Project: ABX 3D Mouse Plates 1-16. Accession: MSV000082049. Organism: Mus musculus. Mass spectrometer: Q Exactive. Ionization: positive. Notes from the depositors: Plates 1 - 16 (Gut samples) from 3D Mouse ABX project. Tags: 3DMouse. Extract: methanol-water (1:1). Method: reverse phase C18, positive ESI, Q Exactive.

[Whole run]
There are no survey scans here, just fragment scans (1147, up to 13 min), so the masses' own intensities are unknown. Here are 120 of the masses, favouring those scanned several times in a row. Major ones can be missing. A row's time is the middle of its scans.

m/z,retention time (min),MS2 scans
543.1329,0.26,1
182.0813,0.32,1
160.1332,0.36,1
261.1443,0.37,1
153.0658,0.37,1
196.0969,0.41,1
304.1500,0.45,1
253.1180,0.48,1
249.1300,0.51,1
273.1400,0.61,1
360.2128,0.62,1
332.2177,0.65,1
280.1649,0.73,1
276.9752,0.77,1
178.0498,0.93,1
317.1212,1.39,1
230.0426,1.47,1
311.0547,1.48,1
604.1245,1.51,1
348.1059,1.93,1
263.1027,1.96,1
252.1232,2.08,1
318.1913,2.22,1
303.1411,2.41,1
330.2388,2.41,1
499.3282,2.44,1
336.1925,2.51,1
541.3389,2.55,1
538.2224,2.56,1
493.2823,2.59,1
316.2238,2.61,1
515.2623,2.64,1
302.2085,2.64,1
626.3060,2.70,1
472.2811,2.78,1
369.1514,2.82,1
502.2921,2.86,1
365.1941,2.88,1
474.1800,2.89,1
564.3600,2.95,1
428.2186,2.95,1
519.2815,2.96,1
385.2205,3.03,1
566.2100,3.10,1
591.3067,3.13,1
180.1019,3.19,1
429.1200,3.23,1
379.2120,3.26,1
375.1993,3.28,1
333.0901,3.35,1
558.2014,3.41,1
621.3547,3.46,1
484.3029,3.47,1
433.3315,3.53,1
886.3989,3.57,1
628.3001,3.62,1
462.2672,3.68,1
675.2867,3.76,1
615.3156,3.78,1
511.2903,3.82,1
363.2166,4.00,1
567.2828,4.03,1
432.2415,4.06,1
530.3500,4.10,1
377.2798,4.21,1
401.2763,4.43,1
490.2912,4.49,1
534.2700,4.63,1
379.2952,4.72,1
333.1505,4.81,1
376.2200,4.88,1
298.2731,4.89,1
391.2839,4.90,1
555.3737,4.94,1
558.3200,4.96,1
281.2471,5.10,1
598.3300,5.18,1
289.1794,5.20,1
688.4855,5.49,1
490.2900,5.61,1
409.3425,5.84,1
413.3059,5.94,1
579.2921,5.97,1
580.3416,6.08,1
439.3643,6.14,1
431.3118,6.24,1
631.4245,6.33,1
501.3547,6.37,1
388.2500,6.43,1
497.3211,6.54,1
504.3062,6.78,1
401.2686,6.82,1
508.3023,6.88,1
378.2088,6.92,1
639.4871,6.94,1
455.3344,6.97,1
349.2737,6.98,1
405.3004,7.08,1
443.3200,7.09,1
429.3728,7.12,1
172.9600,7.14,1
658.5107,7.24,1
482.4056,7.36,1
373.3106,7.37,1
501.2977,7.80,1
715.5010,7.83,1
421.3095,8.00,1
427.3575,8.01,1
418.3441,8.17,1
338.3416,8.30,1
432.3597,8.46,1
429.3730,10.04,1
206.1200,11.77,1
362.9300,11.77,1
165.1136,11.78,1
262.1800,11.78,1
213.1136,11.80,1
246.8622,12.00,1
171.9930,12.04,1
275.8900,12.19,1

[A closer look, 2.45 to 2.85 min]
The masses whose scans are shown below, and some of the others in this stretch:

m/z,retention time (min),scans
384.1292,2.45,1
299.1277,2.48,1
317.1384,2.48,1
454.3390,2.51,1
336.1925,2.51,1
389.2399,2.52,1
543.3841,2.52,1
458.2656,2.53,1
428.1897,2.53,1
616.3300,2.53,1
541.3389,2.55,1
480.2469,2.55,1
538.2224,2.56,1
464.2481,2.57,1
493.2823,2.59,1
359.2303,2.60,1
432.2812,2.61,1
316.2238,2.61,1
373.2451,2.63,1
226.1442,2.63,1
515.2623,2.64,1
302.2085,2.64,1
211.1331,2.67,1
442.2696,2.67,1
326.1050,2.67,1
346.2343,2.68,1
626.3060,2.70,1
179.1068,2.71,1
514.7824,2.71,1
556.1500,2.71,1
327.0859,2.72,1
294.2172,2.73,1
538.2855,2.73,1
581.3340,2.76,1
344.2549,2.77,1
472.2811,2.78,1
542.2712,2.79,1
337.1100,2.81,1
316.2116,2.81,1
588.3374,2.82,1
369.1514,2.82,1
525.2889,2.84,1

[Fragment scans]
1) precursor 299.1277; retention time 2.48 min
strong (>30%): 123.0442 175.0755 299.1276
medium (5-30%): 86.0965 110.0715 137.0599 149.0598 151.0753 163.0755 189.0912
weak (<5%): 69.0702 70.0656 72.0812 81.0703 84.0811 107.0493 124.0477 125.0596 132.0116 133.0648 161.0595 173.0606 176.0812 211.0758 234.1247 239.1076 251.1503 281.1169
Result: Formula only (level 4): ion C18H19O4+; adduct uncertain.
Peak assignments:
- 123.0442: C7H7O2+
- 125.0596: C7H9O2+
- 133.0648: C9H9O+
- 137.0599: C8H9O2+
- 149.0598: C9H9O2+
- 151.0753: C9H11O2+
- 163.0755: C10H11O2+
- 175.0755: C11H11O2+
- 189.0912: C12H13O2+
- 299.1276: precursor

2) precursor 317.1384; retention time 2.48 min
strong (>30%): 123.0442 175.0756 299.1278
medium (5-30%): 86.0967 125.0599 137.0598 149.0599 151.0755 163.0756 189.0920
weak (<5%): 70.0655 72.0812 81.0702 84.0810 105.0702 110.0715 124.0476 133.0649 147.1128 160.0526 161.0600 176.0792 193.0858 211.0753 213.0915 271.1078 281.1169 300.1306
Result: Ion formula C18H21O5+; adduct and structure open. Confidence 1.00.
Peak assignments:
- 123.0442: C7H7O2+
- 125.0599: C7H9O2+
- 137.0598: C8H9O2+
- 149.0599: C9H9O2+
- 151.0755: C9H11O2+
- 161.0600: C10H9O2+
- 163.0756: C10H11O2+
- 175.0756: C11H11O2+
- 189.0920: C12H13O2+
- 299.1278: C18H19O4+ loss of H2O

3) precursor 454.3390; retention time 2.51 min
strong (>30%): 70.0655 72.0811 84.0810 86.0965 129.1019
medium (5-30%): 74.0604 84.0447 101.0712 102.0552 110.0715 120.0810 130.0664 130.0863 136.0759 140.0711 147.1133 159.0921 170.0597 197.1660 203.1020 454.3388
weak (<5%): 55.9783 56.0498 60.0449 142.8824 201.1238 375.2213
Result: Fragments with one fitting formula: 159.0921 C10H11N2+, 147.1133 C6H15N2O2+, 140.0711 C7H10NO2+, 136.0759 C8H10NO+, 130.0863 C6H12NO2+, 120.0810 C8H10N+, 110.0715 C5H8N3+, 102.0552 C4H8NO2+, 101.0712 C4H9N2O+, 86.0965 C5H12N+, 84.0810 C5H10N+, 84.0447 C4H6NO+, 74.0604 C3H8NO+, 72.0811 C4H10N+, 70.0655 C4H8N+. Often a marker: 159.0921 (tryptophan immonium), 136.0759 (tyrosine immonium), 120.0810 (phenylalanine immonium); isomers are possible. Ranked ion formulas (unconfirmed): C23H44N5O4+, score 0.27. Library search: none.

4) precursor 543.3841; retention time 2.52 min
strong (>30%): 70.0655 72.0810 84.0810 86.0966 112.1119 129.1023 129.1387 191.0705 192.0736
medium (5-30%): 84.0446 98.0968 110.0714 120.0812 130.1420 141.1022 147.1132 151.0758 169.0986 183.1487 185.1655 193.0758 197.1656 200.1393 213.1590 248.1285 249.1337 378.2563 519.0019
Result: Fragments with one fitting formula: 147.1132 C6H15N2O2+, 141.1022 C7H13N2O+, 129.1387 C7H17N2+, 129.1023 C6H13N2O+, 120.0812 C8H10N+, 112.1119 C7H14N+, 110.0714 C5H8N3+, 98.0968 C6H12N+, 86.0966 C5H12N+, 84.0810 C5H10N+, 84.0446 C4H6NO+, 72.0810 C4H10N+, 70.0655 C4H8N+. Often a marker: 86.0966 (leucine or isoleucine immonium), 84.0810 (lysine or pipecolate immonium), 70.0655 (proline immonium); isomers are possible. No confident formula. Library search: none.

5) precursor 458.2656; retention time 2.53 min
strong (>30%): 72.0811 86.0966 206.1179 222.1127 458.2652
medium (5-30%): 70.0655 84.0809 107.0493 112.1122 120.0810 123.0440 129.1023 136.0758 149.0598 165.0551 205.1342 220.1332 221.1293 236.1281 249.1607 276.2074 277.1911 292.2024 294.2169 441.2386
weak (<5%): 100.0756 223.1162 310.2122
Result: C25H36N3O5+; most likely C25H35N3O5 as [M+H]+. No structure assigned. Confidence 0.98.
Structure candidates for C25H35N3O5 [M+H]+, most likely first:
- NCCCCN(CCCNC(=O)CCc1ccc(O)cc1)C(=O)CCc1ccc(O)c(O)c1 (in silico) 0.10
- NCCCCN(CCCNC(=O)CCc1ccc(O)c(O)c1)C(=O)CCc1ccc(O)cc1 (in silico) 0.06
- something else 0.84
Peak assignments:
- 70.0655: C4H8N+
- 72.0811: C4H10N+
- 84.0809: C5H10N+
- 86.0966: C5H12N+
- 107.0493: C7H7O+
- 112.1122: C7H14N+
- 120.0810: C8H10N+
- 123.0440: C7H7O2+
- 129.1023: C6H13N2O+
- 136.0758: C8H10NO+
- 149.0598: C9H9O2+
- 165.0551: C9H9O3+
- 205.1342: C12H17N2O+
- 206.1179: C12H16NO2+
- 220.1332: C13H18NO2+
- 221.1293: C12H17N2O2+
- 222.1127: C12H16NO3+
- 236.1281: C13H18NO3+
- 249.1607: C14H21N2O2+
- 276.2074: C16H26N3O+
- 277.1911: C16H25N2O2+
- 292.2024: C16H26N3O2+
- 294.2169: C16H28N3O2+
- 441.2386: C25H33N2O5+ loss of NH3
- 458.2652: precursor

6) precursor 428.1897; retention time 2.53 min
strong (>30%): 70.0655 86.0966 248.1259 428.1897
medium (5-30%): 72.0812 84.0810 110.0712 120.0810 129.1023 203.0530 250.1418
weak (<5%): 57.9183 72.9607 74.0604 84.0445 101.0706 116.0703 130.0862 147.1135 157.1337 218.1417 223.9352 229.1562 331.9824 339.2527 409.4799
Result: Mass differences fit C6H12O6 to 248.1259. Fragments with one fitting formula: 129.1023 C6H13N2O+, 120.0810 C8H10N+, 110.0712 C5H8N3+, 86.0966 C5H12N+, 84.0810 C5H10N+, 72.0812 C4H10N+, 70.0655 C4H8N+. Often a marker: 110.0712 (histidine immonium), 86.0966 (leucine or isoleucine immonium), 84.0810 (lysine or pipecolate immonium); isomers are possible. No confident formula. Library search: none.

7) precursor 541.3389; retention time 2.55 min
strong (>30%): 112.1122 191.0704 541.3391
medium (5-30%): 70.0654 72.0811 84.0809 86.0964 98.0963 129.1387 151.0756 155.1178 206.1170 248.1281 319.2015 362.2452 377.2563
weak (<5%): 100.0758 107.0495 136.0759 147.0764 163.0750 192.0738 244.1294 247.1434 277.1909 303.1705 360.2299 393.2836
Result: C30H45N4O5+; most likely C30H44N4O5 as [M+H]+. No structure assigned. Confidence 0.90.
Peak assignments:
- 70.0654: C4H8N+
- 72.0811: C4H10N+
- 84.0809: C5H10N+
- 86.0964: C5H12N+
- 98.0963: C6H12N+
- 112.1122: C7H14N+
- 129.1387: C7H17N2+
- 151.0756: C9H11O2+
- 155.1178: C8H15N2O+
- 191.0704: C11H11O3+
- 206.1170: C12H16NO2+
- 244.1294: C10H18N3O4+
- 247.1434: C14H19N2O2+
- 248.1281: C14H18NO3+
- 319.2015: C18H27N2O3+
- 362.2452: C20H32N3O3+
- 377.2563: C20H33N4O3+
- 541.3391: precursor

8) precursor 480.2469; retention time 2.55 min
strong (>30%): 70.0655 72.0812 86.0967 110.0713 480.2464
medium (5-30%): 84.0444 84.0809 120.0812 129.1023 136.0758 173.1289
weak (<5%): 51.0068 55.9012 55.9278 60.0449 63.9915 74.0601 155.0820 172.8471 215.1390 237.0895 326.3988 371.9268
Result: Elutes with scan 5, and the two masses fit one molecule, C25H35N3O5, as [M+H]+ there and [M+Na]+ here. That would make the ion C25H35N3NaO5+.
Peak assignments:
- 60.0449: C2H6NO+
- 70.0655: C4H8N+
- 72.0812: C4H10N+
- 74.0601: C3H8NO+
- 84.0444: C4H6NO+
- 84.0809: C5H10N+
- 86.0967: C5H12N+
- 110.0713: C5H8N3+
- 120.0812: C8H10N+
- 129.1023: C6H13N2O+
- 136.0758: C8H10NO+
- 155.0820: C7H11N2O2+
- 173.1289: C8H17N2O2+
- 215.1390: C10H19N2O3+
- 237.0895: C14H14NaO2+
- 480.2464: precursor

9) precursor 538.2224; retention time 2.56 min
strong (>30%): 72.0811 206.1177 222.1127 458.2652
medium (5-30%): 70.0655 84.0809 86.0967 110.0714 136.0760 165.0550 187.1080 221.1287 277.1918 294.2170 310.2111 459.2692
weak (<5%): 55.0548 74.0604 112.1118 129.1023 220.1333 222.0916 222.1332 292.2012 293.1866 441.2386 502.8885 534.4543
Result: C25H36N3O8S+; most likely C25H35N3O8S as [M+H]+. No structure assigned. Confidence 0.93.
Peak assignments:
- 70.0655: C4H8N+
- 72.0811: C4H10N+
- 84.0809: C5H10N+
- 86.0967: C5H12N+
- 110.0714: C5H8N3+
- 112.1118: C7H14N+
- 129.1023: C6H13N2O+
- 136.0760: C8H10NO+
- 165.0550: C9H9O3+
- 187.1080: C8H15N2O3+
- 206.1177: C12H16NO2+
- 221.1287: C12H17N2O2+
- 222.1127: C12H16NO3+
- 277.1918: C16H25N2O2+
- 292.2012: C16H26N3O2+
- 293.1866: C16H25N2O3+
- 294.2170: C16H28N3O2+
- 441.2386: C25H33N2O5+ loss of H3NO3S
- 458.2652: C25H36N3O5+ loss of SO3

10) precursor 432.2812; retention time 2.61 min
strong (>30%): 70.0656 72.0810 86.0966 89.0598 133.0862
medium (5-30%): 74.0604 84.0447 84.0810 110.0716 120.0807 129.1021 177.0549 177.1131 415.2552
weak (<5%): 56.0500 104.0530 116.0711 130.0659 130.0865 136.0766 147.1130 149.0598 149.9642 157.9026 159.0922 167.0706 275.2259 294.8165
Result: Ion formula C18H42NO10+; adduct and structure open. Confidence 1.00.
Peak assignments:
- 89.0598: C4H9O2+
- 133.0862: C6H13O3+
- 149.0598: C9H9O2+
- 167.0706: C9H11O3+
- 177.0549: C10H9O3+
- 177.1131: C8H17O4+
- 415.2552: C18H39O10+ loss of NH3

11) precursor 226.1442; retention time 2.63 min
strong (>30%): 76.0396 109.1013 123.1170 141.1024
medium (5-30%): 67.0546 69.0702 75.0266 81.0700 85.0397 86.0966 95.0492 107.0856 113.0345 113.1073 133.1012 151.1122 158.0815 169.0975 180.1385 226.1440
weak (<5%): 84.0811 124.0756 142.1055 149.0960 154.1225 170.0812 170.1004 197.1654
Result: Ion formula C12H20NO3+; adduct and structure open. Confidence 1.00.
Peak assignments:
- 67.0546: C5H7+
- 69.0702: C5H9+
- 76.0396: C2H6NO2+
- 81.0700: C6H9+
- 86.0966: C5H12N+
- 95.0492: C6H7O+
- 107.0856: C8H11+
- 109.1013: C8H13+
- 123.1170: C9H15+
- 133.1012: C10H13+ loss of C2H7NO3
- 151.1122: C10H15O+ loss of C2H5NO2
- 158.0815: C7H12NO3+ loss of C5H8
- 180.1385: C11H18NO+ loss of CH2O2
- 226.1440: precursor

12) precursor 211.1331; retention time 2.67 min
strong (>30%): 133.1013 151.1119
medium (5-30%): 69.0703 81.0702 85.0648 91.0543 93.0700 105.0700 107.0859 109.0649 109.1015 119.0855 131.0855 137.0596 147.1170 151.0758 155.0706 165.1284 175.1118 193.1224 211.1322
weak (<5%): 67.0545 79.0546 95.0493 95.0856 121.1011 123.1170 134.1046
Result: [M+H]+, C12H18O3, C1(=O)CCC(CC(=O)O)C1CC=CCC, Jasmonic acid [level 2].
Peak assignments:
- 67.0545: C5H7+
- 69.0703: C5H9+ (piece *CC=CCC)
- 79.0546: C6H7+
- 81.0702: C6H9+
- 85.0648: C5H9O+
- 91.0543: C7H7+
- 93.0700: C7H9+
- 95.0493: C6H7O+
- 95.0856: C7H11+
- 105.0700: C8H9+
- 107.0859: C8H11+
- 109.0649: C7H9O+
- 109.1015: C8H13+
- 119.0855: C9H11+ loss of C3H8O3
- 121.1011: C9H13+ loss of C3H6O3
- 123.1170: C9H15+ loss of C3H4O3
- 131.0855: C10H11+
- 133.1013: C10H13+ loss of C2H6O3
- 137.0596: C8H9O2+ loss of C4H10O
- 147.1170: C11H15+ loss of CH2O2 + H2O
- 151.0758: C9H11O2+ loss of C3H8O
- 151.1119: C10H15O+ (piece *C1CCC(=O)C1CC=CCC)
- 155.0706: C8H11O3+ (piece *CC1C(=O)CCC1CC(=O)O)
- 165.1284: C11H17O+ loss of CH2O2
- 175.1118: C12H15O+ loss of 2 H2O
- 193.1224: C12H17O2+ loss of H2O
- 211.1322: precursor

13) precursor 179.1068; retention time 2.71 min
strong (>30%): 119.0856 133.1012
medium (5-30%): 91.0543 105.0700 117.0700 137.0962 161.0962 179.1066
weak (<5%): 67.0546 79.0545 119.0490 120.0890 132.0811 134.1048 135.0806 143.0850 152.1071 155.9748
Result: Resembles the [M+H-H2O]+ spectrum of 3-hydroxy-4,6-nonadienoic acid (CCC=CC=CC(O)CC(=O)O, m/z 153.0910); the precursor differs by +C2H2. Ion formula C11H15O2+. Reads as C2H2 more (two carbons and a double bond). The formula is firmer than the structure.
Peak assignments:
- 67.0546: C5H7+
- 79.0545: C6H7+
- 91.0543: C7H7+ loss of C4H8O2
- 105.0700: C8H9+ loss of C3H6O2
- 117.0700: C9H9+ loss of C2H6O2
- 119.0856: C9H11+ loss of C2H4O2
- 133.1012: C10H13+ loss of CH2O2
- 135.0806: C9H11O+ loss of C2H4O
- 137.0962: C9H13O+ loss of C2H2O
- 143.0850: C11H11+ loss of 2 H2O
- 161.0962: C11H13O+ loss of H2O
- 179.1066: precursor

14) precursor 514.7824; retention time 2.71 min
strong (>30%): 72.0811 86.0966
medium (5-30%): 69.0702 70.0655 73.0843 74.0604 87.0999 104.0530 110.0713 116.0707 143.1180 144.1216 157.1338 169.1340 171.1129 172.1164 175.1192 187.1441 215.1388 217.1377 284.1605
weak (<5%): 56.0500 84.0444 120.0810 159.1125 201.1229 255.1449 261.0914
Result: Fragments with one fitting formula: 171.1129 C8H15N2O2+, 169.1340 C9H17N2O+, 157.1338 C8H17N2O+, 143.1180 C7H15N2O+, 116.0707 C5H10NO2+, 110.0713 C5H8N3+, 86.0966 C5H12N+, 74.0604 C3H8NO+, 72.0811 C4H10N+, 70.0655 C4H8N+, 69.0702 C5H9+. Often a marker: 86.0966 (leucine or isoleucine immonium), 70.0655 (proline immonium); isomers are possible. No confident formula. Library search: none.

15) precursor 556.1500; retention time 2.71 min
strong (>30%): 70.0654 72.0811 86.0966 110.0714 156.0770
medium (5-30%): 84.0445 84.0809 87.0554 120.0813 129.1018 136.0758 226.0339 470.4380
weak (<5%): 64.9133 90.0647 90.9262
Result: Fragments with one fitting formula: 156.0770 C6H10N3O2+, 136.0758 C8H10NO+, 120.0813 C8H10N+, 110.0714 C5H8N3+, 87.0554 C3H7N2O+, 86.0966 C5H12N+, 84.0809 C5H10N+, 84.0445 C4H6NO+, 72.0811 C4H10N+, 70.0654 C4H8N+. Often a marker: 110.0714 (histidine immonium), 86.0966 (leucine or isoleucine immonium), 70.0654 (proline immonium); isomers are possible. No confident formula. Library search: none.

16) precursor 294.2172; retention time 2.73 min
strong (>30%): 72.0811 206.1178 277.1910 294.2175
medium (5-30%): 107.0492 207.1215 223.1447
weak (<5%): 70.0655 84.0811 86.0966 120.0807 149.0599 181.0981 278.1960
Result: C16H28N3O2+; most likely C16H27N3O2 as [M+H]+. No structure assigned. Confidence 0.99. Class: Phenols.
Structure candidates for C16H27N3O2 [M+H]+, most likely first:
- NCCCCNCCCNC(=O)CCc1ccc(O)cc1 (in silico) 0.19
- NCCCNCCCCNC(=O)CCc1ccc(O)cc1 (in silico) 0.05
- something else 0.76
Peak assignments:
- 72.0811: C4H10N+
- 107.0492: C7H7O+
- 149.0599: C9H9O2+
- 206.1178: C12H16NO2+ loss of C4H12N2
- 223.1447: C12H19N2O2+ loss of C4H9N
- 277.1910: C16H25N2O2+ loss of NH3
- 294.2175: precursor

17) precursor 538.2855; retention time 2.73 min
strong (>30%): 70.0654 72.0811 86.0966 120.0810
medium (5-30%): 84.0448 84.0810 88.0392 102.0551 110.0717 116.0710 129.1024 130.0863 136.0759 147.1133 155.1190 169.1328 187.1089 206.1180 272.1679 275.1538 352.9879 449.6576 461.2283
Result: C23H41N5NaO8+; most likely C23H41N5O8 as [M+Na]+. No structure assigned. This ion alone may not settle the call. Confidence 0.82.
Peak assignments:
- 70.0654: C4H8N+
- 72.0811: C4H10N+
- 84.0448: C4H6NO+
- 84.0810: C5H10N+
- 86.0966: C5H12N+
- 88.0392: C3H6NO2+
- 102.0551: C4H8NO2+
- 110.0717: C5H8N3+
- 116.0710: C5H10NO2+
- 120.0810: C8H10N+
- 129.1024: C6H13N2O+
- 130.0863: C6H12NO2+
- 136.0759: C8H10NO+
- 147.1133: C6H15N2O2+
- 155.1190: C8H15N2O+
- 206.1180: C12H16NO2+
- 275.1538: C19H19N2+
- 461.2283: C22H34N2NaO7+ loss of CH7N3O

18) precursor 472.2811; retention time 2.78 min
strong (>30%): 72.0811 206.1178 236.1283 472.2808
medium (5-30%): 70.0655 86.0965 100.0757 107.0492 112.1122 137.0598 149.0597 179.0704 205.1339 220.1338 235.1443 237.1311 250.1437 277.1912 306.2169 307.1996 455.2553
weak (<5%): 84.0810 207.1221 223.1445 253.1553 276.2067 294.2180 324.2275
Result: C26H38N3O5+; most likely C26H37N3O5 as [M+H]+. No structure assigned. Confidence 0.94. Class: Phenols.
Structure candidates for C26H37N3O5 [M+H]+, most likely first:
- COc1cc(CCC(=O)NCCCN(CCCCN)C(=O)CCc2ccc(O)cc2)ccc1O (in silico) 0.12
- COc1cc(CCC(=O)N(CCCCN)CCCNC(=O)CCc2ccc(O)cc2)ccc1O (in silico) 0.05
- something else 0.83
Peak assignments:
- 70.0655: C4H8N+
- 72.0811: C4H10N+
- 86.0965: C5H12N+
- 100.0757: C5H10NO+
- 107.0492: C7H7O+
- 112.1122: C7H14N+
- 137.0598: C8H9O2+
- 149.0597: C9H9O2+
- 179.0704: C10H11O3+
- 205.1339: C12H17N2O+
- 206.1178: C12H16NO2+
- 220.1338: C13H18NO2+
- 235.1443: C13H19N2O2+
- 236.1283: C13H18NO3+
- 250.1437: C14H20NO3+
- 276.2067: C16H26N3O+
- 277.1912: C16H25N2O2+
- 294.2180: C16H28N3O2+
- 306.2169: C17H28N3O2+
- 455.2553: C26H35N2O5+ loss of NH3
- 472.2808: precursor

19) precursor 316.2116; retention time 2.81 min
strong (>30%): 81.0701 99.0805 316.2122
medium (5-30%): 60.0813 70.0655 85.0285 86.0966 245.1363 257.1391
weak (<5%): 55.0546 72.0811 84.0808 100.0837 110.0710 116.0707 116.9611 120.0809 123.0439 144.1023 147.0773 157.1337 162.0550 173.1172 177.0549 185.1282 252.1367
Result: Best ion formula, uncertain: C16H30NO5+. This spectrum alone may not be enough to confirm it. Confidence 0.79.
Structure candidates for C16H29NO5 [M+H]+, most likely first:
- COC(=O)CCC(=O)OCCN1C(C)(C)CC(O)CC1(C)C 0.36
- C=C(CC(=O)OC)OOCCN1C(C)(C)CC(O)CC1(C)C 0.04
- something else 0.60
Peak assignments:
- 60.0813: C3H10N+
- 70.0655: C4H8N+
- 81.0701: C6H9+
- 84.0808: C5H10N+
- 85.0285: C4H5O2+
- 86.0966: C5H12N+
- 99.0805: C6H11O+
- 173.1172: C9H17O3+
- 257.1391: C13H21O5+ loss of C3H9N
- 316.2122: precursor

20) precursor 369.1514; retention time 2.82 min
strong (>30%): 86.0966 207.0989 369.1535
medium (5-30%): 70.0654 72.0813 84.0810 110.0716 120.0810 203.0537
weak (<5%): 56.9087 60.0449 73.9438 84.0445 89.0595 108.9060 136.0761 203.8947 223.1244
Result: Mass differences fit C6H10O5 to 207.0989. Fragments with one fitting formula: 120.0810 C8H10N+, 110.0716 C5H8N3+, 86.0966 C5H12N+, 84.0810 C5H10N+, 72.0813 C4H10N+, 70.0654 C4H8N+. Often a marker: 120.0810 (phenylalanine immonium), 110.0716 (histidine immonium), 86.0966 (leucine or isoleucine immonium); isomers are possible. Ranked ion formulas (unconfirmed): C14H21N6O6+, score 0.43. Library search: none.

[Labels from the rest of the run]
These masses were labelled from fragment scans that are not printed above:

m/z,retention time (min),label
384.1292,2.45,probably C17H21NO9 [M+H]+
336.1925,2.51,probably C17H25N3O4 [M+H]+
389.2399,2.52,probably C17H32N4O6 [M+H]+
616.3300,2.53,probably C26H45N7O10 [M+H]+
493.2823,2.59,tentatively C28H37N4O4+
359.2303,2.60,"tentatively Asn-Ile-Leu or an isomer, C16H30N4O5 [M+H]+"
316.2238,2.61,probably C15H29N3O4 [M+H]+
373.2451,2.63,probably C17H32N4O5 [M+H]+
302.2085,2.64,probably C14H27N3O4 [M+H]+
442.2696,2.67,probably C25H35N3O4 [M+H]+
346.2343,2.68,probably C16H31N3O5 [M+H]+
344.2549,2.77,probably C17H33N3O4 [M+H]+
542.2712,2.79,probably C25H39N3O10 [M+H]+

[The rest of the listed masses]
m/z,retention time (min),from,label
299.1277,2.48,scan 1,C18H19O4+
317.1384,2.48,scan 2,C18H21O5+
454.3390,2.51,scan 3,no label
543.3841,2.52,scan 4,no label
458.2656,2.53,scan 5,probably C25H35N3O5 [M+H]+
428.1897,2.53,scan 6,no label
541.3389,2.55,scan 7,probably C30H44N4O5 [M+H]+
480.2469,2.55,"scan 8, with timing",probably [M+Na]+ of the molecule that gives 458.2656 (C25H35N3O5)
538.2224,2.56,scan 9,probably C25H35N3O8S [M+H]+
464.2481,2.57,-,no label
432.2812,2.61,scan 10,C18H42NO10+
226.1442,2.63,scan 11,C12H20NO3+
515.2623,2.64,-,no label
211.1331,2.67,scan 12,"putatively Jasmonic acid, C12H18O3 [M+H]+"
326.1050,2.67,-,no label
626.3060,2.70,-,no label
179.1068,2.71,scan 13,C11H15O2+
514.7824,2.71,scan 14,no label
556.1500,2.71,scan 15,no label
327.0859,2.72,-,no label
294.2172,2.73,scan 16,probably C16H27N3O2 [M+H]+
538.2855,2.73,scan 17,probably C23H41N5O8 [M+Na]+
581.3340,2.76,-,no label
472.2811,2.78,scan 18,probably C26H37N3O5 [M+H]+
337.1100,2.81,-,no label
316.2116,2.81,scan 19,tentatively C16H30NO5+
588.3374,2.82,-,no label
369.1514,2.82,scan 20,no label
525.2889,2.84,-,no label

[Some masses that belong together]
- At 2.53 min, 2 masses probably come from one molecule, C25H35N3O5: 458.2656 [M+H]+ and 480.2469 [M+Na]+.